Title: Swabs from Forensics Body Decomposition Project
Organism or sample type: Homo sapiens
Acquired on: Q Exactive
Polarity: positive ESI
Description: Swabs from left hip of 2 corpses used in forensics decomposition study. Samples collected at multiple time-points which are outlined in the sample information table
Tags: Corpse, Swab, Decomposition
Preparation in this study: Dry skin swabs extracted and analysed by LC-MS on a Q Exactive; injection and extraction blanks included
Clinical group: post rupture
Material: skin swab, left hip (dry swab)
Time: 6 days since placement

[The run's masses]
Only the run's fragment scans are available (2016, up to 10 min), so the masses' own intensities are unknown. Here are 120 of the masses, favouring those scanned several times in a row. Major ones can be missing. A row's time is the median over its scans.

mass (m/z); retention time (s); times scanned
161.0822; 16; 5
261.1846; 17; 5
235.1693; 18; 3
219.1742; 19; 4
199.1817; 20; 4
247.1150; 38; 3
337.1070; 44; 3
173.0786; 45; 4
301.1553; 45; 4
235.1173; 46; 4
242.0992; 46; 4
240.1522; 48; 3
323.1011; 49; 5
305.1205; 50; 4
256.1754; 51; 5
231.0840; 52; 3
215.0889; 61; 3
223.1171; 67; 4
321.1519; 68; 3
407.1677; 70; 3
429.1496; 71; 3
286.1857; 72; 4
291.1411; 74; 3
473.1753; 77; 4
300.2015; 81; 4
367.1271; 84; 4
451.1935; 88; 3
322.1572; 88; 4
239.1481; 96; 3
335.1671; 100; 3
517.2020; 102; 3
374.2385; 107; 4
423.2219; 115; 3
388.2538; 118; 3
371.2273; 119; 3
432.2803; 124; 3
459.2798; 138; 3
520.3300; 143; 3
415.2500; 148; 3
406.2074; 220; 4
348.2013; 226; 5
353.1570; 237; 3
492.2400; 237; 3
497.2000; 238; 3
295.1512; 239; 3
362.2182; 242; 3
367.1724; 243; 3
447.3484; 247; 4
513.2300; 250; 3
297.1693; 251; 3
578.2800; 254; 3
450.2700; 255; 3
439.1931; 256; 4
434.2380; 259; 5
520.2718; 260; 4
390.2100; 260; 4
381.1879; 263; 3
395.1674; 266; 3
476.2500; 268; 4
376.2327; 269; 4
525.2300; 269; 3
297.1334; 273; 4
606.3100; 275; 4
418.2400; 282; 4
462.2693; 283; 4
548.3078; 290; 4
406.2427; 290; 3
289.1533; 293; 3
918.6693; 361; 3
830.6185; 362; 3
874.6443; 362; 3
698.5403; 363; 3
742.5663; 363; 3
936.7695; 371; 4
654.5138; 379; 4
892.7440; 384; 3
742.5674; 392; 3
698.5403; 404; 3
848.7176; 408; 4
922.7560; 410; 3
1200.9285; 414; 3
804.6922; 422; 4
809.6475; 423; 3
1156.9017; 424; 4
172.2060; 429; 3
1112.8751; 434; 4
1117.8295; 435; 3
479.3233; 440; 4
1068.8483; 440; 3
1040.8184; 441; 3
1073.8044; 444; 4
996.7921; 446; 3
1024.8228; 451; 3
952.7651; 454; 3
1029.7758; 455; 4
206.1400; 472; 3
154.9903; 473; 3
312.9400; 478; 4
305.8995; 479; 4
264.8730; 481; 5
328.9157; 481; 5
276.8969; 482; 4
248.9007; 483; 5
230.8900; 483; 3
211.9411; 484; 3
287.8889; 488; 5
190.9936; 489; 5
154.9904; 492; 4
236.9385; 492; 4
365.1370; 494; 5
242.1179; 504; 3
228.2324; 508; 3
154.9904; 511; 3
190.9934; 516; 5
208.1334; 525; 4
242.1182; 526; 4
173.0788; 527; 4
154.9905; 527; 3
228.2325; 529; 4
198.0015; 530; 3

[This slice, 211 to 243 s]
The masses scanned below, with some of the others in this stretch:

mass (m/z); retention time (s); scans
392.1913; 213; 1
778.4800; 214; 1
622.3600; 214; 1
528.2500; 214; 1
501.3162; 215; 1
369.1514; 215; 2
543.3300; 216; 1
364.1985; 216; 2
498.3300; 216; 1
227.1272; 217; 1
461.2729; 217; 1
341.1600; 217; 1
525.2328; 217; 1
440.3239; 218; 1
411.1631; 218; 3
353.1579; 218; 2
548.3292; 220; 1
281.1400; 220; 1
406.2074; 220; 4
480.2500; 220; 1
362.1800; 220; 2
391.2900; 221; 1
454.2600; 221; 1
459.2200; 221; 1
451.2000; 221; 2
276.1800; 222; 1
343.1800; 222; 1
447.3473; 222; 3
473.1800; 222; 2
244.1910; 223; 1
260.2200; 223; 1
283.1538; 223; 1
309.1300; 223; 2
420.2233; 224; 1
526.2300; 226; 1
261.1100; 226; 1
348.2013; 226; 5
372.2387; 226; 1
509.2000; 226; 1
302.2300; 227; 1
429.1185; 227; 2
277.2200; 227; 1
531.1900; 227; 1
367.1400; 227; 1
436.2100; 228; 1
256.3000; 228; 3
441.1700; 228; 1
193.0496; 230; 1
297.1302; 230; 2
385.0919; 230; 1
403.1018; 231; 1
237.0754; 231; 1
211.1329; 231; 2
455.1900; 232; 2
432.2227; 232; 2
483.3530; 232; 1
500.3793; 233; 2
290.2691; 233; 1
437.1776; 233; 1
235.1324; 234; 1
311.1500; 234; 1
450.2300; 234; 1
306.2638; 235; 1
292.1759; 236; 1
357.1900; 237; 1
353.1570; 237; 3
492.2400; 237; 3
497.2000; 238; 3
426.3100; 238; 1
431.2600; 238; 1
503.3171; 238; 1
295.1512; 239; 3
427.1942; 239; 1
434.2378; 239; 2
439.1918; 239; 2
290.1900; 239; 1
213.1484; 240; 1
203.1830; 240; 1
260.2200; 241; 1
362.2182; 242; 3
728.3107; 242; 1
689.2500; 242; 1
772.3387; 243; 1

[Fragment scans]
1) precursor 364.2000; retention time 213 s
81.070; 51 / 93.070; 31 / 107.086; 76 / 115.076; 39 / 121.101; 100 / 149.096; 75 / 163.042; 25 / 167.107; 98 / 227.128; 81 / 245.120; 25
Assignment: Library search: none. No confident formula. Low-mass fragments fit 121.101 C9H13+, 107.086 C8H11+, 93.070 C7H9+, 81.070 C6H9+.

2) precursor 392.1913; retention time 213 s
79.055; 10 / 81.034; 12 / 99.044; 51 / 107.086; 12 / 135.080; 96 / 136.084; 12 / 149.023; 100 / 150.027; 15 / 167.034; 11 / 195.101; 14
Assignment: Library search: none. No confident formula. Low-mass fragments fit 107.086 C8H11+, 79.055 C6H7+.

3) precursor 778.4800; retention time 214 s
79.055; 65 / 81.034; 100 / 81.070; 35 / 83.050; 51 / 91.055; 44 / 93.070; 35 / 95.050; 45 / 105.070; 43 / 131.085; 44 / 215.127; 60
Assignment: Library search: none. No confident formula. Low-mass fragments fit 131.085 C10H11+, 105.070 C8H9+, 93.070 C7H9+, 91.055 C7H7+, 81.070 C6H9+, 79.055 C6H7+.

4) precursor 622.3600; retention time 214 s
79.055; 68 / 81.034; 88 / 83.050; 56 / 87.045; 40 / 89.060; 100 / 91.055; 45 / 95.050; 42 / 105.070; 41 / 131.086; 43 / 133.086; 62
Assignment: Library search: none. Formula candidates: C33H52NO10+, score 0.16. Low-mass fragments fit 131.086 C10H11+, 105.070 C8H9+, 91.055 C7H7+, 89.060 C4H9O2+, 87.045 C4H7O2+, 79.055 C6H7+.

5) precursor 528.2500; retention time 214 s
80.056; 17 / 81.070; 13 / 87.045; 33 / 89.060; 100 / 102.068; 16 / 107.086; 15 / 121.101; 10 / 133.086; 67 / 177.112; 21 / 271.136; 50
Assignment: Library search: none. No confident formula. Low-mass fragments fit 121.101 C9H13+, 107.086 C8H11+, 89.060 C4H9O2+, 87.045 C4H7O2+, 81.070 C6H9+.

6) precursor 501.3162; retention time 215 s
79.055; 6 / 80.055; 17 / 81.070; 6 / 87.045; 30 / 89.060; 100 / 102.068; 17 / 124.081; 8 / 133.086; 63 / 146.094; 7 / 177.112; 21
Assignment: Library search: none. Formula candidates: C25H45N2O8+, score 0.13. Low-mass fragments fit 89.060 C4H9O2+, 87.045 C4H7O2+, 81.070 C6H9+, 79.055 C6H7+.

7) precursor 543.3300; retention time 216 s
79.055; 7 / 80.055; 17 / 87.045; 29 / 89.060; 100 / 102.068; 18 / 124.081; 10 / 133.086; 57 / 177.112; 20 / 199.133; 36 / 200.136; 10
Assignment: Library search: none. Formula candidates: C32H47O7+, score 0.33. Low-mass fragments fit 89.060 C4H9O2+, 87.045 C4H7O2+, 79.055 C6H7+.

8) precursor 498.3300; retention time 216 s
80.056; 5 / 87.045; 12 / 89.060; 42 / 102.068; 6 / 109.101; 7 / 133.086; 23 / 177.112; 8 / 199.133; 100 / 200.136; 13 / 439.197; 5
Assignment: Ion formula probably C23H48NO10+.
Annotated peaks:
m/z 87.045 C4H7O2+
m/z 89.060 C4H9O2+
m/z 109.101 C8H13+
m/z 199.133 C11H19O3+

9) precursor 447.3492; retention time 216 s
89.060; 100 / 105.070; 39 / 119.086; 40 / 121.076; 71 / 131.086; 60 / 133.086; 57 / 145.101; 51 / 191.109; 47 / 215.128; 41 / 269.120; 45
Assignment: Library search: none. No confident formula. Low-mass fragments fit 145.101 C11H13+, 131.086 C10H11+, 119.086 C9H11+, 105.070 C8H9+, 89.060 C4H9O2+.

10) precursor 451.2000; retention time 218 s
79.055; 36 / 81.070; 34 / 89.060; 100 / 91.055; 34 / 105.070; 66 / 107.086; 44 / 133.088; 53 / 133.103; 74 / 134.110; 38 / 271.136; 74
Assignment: Ion formula probably C20H35O9S+.
Annotated peaks:
m/z 79.055 C6H7+
m/z 81.070 C6H9+
m/z 89.060 C4H9O2+
m/z 91.055 C7H7+
m/z 105.070 C8H9+
m/z 107.086 C8H11+
m/z 134.110 C10H14+•
m/z 271.136 C14H23O3S+

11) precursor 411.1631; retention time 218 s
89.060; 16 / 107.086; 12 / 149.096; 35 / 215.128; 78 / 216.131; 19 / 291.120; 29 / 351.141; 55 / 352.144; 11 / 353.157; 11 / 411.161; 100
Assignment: Ion formula probably C18H28NaO9+.
Annotated peaks:
m/z 89.060 C4H9O2+
m/z 107.086 C8H11+
m/z 149.096 C10H13O+
m/z 291.120 C14H20NaO5+
m/z 351.141 C16H24NaO7+
m/z 353.157 C16H26NaO7+
m/z 411.161 precursor

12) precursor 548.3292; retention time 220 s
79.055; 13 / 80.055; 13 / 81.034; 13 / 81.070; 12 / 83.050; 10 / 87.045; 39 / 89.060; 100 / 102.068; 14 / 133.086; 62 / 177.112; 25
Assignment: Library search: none. No confident formula. Low-mass fragments fit 89.060 C4H9O2+, 87.045 C4H7O2+, 81.070 C6H9+, 79.055 C6H7+.

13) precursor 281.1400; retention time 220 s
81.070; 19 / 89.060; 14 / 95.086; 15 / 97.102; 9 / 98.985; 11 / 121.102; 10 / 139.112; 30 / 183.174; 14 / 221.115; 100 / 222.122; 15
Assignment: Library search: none. No confident formula. Low-mass fragments fit 121.102 C9H13+, 97.102 C7H13+, 95.086 C7H11+, 89.060 C4H9O2+, 81.070 C6H9+.

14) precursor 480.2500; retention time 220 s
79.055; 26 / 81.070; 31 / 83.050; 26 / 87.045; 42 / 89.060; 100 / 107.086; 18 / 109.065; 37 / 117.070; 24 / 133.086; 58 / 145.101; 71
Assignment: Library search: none. No confident formula. Low-mass fragments fit 145.101 C11H13+, 117.070 C9H9+, 107.086 C8H11+, 89.060 C4H9O2+, 87.045 C4H7O2+, 83.050 C5H7O+, 81.070 C6H9+, 79.055 C6H7+.

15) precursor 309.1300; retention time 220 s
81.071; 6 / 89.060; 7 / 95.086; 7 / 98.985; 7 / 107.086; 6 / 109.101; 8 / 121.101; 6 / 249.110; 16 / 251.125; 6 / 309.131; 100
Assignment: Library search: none. Formula candidates: C12H25N2O3S2+, score 0.17; C11H21N2O8+, score 0.12; C14H22NaO6+, score 0.10. Neutral losses: C2H4O2 to 249.110. Low-mass fragments fit 121.101 C9H13+, 109.101 C8H13+, 107.086 C8H11+, 95.086 C7H11+, 89.060 C4H9O2+, 81.071 C6H9+.

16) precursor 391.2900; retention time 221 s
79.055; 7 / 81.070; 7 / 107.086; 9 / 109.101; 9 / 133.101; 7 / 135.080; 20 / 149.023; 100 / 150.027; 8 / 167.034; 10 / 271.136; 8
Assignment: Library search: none. No confident formula. Low-mass fragments fit 109.101 C8H13+, 107.086 C8H11+, 81.070 C6H9+, 79.055 C6H7+.

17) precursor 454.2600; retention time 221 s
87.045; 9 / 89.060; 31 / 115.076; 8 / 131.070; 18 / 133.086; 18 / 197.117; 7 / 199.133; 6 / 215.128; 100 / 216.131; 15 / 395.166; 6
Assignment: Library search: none. No confident formula. Low-mass fragments fit 89.060 C4H9O2+, 87.045 C4H7O2+.

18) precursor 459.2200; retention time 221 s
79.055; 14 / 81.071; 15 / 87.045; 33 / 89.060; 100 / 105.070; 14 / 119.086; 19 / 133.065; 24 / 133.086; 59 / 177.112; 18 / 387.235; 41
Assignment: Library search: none. Formula candidates: C17H35N2O12+, score 0.19. Low-mass fragments fit 119.086 C9H11+, 105.070 C8H9+, 89.060 C4H9O2+, 87.045 C4H7O2+, 81.071 C6H9+, 79.055 C6H7+.

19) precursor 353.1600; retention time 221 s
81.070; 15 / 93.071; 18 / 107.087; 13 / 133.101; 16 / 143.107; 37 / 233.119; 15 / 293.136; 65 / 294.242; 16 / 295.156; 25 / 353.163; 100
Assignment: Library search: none. No confident formula. Low-mass fragments fit 107.087 C8H11+, 93.071 C7H9+, 81.070 C6H9+.

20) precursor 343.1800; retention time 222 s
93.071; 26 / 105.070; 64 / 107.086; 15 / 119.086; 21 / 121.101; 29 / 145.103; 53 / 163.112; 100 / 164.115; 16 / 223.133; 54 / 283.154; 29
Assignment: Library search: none. No confident formula. Low-mass fragments fit 121.101 C9H13+, 119.086 C9H11+, 107.086 C8H11+, 105.070 C8H9+, 93.071 C7H9+.

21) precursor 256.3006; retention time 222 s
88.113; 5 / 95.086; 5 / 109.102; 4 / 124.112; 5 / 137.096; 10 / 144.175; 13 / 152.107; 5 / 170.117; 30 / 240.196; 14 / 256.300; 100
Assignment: Ion formula probably C17H38N+.

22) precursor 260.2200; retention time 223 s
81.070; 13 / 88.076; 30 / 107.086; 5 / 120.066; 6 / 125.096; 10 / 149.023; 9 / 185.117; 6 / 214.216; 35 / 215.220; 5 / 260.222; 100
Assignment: Ion C14H30NO3+, likely [M+H]+ of C14H29NO3; structure open.
Annotated peaks:
m/z 81.070 C6H9+
m/z 88.076 C4H10NO+
m/z 107.086 C8H11+
m/z 120.066 C4H10NO3+
m/z 125.096 C8H13O+
m/z 214.216 C13H28NO+
m/z 260.222 precursor

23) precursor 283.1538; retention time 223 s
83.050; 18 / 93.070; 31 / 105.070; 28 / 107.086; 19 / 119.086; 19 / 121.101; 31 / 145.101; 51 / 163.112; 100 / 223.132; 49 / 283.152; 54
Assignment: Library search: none. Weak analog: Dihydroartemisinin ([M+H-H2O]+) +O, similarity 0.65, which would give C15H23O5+. Formula candidates: C15H23O5+, score 0.66. If C15H23O5+: fragment formulas: 223.132 C13H19O3+, 163.112 C11H15O+, 145.101 C11H13+, 121.101 C9H13+, 119.086 C9H11+, 107.086 C8H11+, 105.070 C8H9+, 93.070 C7H9+, 83.050 C5H7O+. Neutral losses: C2H4O2 to 223.132, C6H10O5 to 121.101.

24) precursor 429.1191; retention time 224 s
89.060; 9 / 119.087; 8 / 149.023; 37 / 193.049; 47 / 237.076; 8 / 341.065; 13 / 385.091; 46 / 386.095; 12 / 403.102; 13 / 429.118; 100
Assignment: Ion formula probably C22H21O9+.
Annotated peaks:
m/z 89.060 C4H9O2+
m/z 119.087 C9H11+
m/z 149.023 C8H5O3+
m/z 193.049 C10H9O4+
m/z 237.076 C12H13O5+
m/z 341.065 C18H13O7+
m/z 385.091 C20H17O8+
m/z 403.102 C20H19O9+
m/z 429.118 precursor

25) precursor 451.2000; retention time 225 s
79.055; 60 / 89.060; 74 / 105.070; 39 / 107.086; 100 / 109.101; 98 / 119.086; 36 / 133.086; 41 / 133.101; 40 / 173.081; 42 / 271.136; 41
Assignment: Ion formula probably C20H35O9S+.
Annotated peaks:
m/z 79.055 C6H7+
m/z 89.060 C4H9O2+
m/z 105.070 C8H9+
m/z 107.086 C8H11+
m/z 109.101 C8H13+
m/z 119.086 C9H11+
m/z 173.081 C8H13O4+
m/z 271.136 C14H23O3S+

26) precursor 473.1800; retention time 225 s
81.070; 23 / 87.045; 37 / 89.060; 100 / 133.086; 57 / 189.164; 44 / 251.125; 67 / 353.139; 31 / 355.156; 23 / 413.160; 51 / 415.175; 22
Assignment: Ion formula probably C20H34NaO9S+. This ion alone may not settle the call.
Annotated peaks:
m/z 81.070 C6H9+
m/z 87.045 C4H7O2+
m/z 89.060 C4H9O2+
m/z 189.164 C14H21+
m/z 251.125 C12H20NaO4+
m/z 413.160 C18H30NaO7S+
m/z 415.175 C18H32NaO7S+

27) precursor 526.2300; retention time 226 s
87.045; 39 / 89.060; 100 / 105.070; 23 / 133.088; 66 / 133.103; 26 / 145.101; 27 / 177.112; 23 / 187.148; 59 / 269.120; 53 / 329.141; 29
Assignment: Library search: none. No confident formula. Low-mass fragments fit 145.101 C11H13+, 105.070 C8H9+, 89.060 C4H9O2+, 87.045 C4H7O2+.

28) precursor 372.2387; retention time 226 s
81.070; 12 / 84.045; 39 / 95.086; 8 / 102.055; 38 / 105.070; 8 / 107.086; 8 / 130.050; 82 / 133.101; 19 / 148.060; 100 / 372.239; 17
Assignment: Ion C19H34NO6+, likely [M+H]+ of C19H33NO6; structure open. Likely class: Carboxylic acids and derivatives.
Annotated peaks:
m/z 81.070 C6H9+
m/z 84.045 C4H6NO+
m/z 95.086 C7H11+
m/z 102.055 C4H8NO2+
m/z 105.070 C8H9+
m/z 107.086 C8H11+
m/z 130.050 C5H8NO3+
m/z 148.060 C5H10NO4+
m/z 372.239 precursor

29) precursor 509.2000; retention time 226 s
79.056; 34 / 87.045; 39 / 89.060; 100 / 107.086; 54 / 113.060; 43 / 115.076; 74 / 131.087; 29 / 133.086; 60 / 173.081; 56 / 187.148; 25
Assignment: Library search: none. No confident formula. Low-mass fragments fit 107.086 C8H11+, 89.060 C4H9O2+, 87.045 C4H7O2+, 79.056 C6H7+.

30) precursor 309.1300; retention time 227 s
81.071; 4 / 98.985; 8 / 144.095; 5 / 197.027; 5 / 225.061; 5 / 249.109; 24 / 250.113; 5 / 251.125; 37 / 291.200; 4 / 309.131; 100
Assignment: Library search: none. No confident formula. Neutral losses: C2H4O2 to 249.109. Low-mass fragments fit 81.071 C6H9+.

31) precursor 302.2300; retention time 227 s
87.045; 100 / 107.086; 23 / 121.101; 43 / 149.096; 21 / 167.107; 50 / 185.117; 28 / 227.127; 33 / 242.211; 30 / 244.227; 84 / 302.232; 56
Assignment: Ion formula probably C16H32NO4+.
Annotated peaks:
m/z 87.045 C4H7O2+
m/z 107.086 C8H11+
m/z 121.101 C9H13+
m/z 149.096 C10H13O+
m/z 185.117 C10H17O3+
m/z 242.211 C14H28NO2+
m/z 244.227 C14H30NO2+
m/z 302.232 precursor

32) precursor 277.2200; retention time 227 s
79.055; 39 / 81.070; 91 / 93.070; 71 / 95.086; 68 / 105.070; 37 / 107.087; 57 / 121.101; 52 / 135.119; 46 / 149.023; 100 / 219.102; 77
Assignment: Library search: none. No confident formula.

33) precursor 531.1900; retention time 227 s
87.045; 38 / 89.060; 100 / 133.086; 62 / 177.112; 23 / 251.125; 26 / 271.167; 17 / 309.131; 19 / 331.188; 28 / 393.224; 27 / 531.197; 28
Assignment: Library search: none. No confident formula. Low-mass fragments fit 89.060 C4H9O2+, 87.045 C4H7O2+.

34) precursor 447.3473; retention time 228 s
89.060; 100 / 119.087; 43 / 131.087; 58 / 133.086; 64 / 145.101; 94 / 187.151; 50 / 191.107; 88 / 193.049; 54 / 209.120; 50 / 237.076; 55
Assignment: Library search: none. No confident formula. Low-mass fragments fit 145.101 C11H13+, 119.087 C9H11+, 89.060 C4H9O2+.

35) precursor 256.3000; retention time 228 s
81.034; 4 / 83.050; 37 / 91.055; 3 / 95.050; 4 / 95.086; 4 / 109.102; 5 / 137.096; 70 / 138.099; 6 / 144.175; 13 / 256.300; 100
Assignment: Ion formula probably C17H38N+.

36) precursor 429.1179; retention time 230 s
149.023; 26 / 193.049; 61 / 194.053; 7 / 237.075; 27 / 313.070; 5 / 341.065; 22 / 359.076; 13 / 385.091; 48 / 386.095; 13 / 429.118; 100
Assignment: [M+H]+ of C22H20O9; best candidate, uncertain: O=C1OCCOCCOC(=O)c2ccc(cc2)C(=O)OCCOC(=O)c2ccc1cc2. Likely class: Carboxylic acids and derivatives.
Annotated peaks:
m/z 149.023 C8H5O3+
m/z 193.049 C10H9O4+
m/z 237.075 C12H13O5+
m/z 313.070 C17H13O6+
m/z 341.065 C18H13O7+
m/z 359.076 C18H15O8+
m/z 385.091 C20H17O8+
m/z 429.118 precursor
Ranked candidates for C22H20O9 [M+H]+:
O=C1OCCOCCOC(=O)c2ccc(cc2)C(=O)OCCOC(=O)c2ccc1cc2: 0.50
O=C1OCCOCCOC(=O)c2cccc(c2)C(=O)OCCOC(=O)c2cccc1c2: 0.08
something else: 0.42

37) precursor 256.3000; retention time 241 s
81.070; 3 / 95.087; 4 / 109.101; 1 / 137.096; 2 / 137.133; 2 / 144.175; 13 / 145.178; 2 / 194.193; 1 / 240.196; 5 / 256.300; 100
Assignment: The ion is C17H38N+.

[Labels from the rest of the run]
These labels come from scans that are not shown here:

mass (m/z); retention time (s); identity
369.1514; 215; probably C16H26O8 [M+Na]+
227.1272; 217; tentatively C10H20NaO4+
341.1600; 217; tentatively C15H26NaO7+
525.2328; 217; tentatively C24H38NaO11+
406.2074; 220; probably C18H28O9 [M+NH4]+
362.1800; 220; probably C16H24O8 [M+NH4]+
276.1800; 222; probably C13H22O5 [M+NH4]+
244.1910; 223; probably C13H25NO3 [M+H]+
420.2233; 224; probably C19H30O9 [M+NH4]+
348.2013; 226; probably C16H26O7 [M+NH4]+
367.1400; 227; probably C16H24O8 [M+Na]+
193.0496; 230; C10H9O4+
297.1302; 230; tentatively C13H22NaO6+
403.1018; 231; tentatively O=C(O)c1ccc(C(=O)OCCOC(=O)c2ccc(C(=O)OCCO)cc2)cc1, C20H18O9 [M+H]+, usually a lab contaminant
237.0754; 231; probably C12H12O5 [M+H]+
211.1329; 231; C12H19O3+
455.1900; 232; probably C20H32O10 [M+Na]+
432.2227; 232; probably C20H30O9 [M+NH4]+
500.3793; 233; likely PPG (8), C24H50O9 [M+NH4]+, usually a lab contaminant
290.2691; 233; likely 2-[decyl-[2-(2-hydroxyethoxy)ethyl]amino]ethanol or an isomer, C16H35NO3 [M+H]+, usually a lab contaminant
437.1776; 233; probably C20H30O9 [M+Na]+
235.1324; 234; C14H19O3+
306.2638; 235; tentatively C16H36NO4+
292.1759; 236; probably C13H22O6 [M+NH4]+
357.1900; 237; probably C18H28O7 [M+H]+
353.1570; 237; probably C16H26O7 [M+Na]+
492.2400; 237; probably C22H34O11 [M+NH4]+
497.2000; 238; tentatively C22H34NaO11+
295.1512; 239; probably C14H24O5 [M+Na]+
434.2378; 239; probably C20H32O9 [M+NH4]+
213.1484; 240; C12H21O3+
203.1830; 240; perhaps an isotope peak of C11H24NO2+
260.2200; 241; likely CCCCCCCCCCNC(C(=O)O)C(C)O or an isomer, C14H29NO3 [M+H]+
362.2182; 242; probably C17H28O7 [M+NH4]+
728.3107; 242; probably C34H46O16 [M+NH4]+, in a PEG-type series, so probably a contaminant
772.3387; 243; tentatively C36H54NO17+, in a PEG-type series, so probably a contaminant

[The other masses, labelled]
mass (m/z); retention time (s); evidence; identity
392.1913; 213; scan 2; unassigned
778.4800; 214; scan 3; unassigned
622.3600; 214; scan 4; unassigned
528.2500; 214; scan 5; unassigned
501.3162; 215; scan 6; unassigned
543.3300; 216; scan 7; unassigned
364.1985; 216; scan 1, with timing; probably [M+NH4]+ of the molecule that gives 369.1514 (C16H26O8)
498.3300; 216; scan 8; tentatively C23H48NO10+
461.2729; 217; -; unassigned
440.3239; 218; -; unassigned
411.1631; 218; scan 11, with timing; probably [M+Na]+ of the molecule that gives 406.2074 (C18H28O9)
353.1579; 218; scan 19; unassigned
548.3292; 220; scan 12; unassigned
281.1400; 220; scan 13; unassigned
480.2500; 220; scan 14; unassigned
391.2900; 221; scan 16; unassigned
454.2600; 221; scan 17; unassigned
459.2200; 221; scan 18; unassigned
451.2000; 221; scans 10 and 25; tentatively C20H35O9S+
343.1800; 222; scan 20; unassigned
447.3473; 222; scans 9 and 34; unassigned
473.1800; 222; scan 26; tentatively C20H34NaO9S+
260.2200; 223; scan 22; probably C14H29NO3 [M+H]+
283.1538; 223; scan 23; unassigned
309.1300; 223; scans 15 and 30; unassigned
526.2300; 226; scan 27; unassigned
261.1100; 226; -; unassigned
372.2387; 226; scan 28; probably C19H33NO6 [M+H]+
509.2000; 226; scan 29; unassigned
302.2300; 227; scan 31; tentatively C16H32NO4+
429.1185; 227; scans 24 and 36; tentatively O=C1OCCOCCOC(=O)c2ccc(cc2)C(=O)OCCOC(=O)c2ccc1cc2, C22H20O9 [M+H]+, usually a lab contaminant
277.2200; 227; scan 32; unassigned
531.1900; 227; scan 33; unassigned
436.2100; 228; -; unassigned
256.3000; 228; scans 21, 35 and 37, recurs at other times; tentatively C17H38N+ (perhaps background, or a peak's tail)
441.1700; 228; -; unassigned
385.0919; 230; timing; probably [M+H-H2O]+ of the molecule that gives 403.1018 (C20H18O9), usually a lab contaminant
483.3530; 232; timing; probably [M+H]+ of the molecule that gives 500.3793 (likely PPG (8)), usually a lab contaminant
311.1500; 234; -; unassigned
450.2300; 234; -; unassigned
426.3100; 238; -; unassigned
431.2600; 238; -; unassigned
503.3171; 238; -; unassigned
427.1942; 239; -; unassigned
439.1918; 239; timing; probably [M+Na]+ of the molecule that gives 434.2378 (C20H32O9)
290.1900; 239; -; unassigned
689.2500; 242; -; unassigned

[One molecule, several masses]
- At 215 s, 2 masses probably come from one molecule, C16H26O8: 369.1514 [M+Na]+ and 364.1985 [M+NH4]+.
- At 220 s, 2 masses probably come from one molecule, C18H28O9: 406.2074 [M+NH4]+ and 411.1631 [M+Na]+.
- At 231 s, 2 masses probably come from one molecule, tentatively O=C(O)c1ccc(C(=O)OCCOC(=O)c2ccc(C(=O)OCCO)cc2)cc1 (C20H18O9), usually a lab contaminant: 403.1018 [M+H]+ and 385.0919 [M+H-H2O]+.
- At 233 s, 2 masses probably come from one molecule, likely PPG (8) (C24H50O9), usually a lab contaminant: 500.3793 [M+NH4]+ and 483.3530 [M+H]+.
- At 239 s, 2 masses probably come from one molecule, C20H32O9: 434.2378 [M+NH4]+ and 439.1918 [M+Na]+.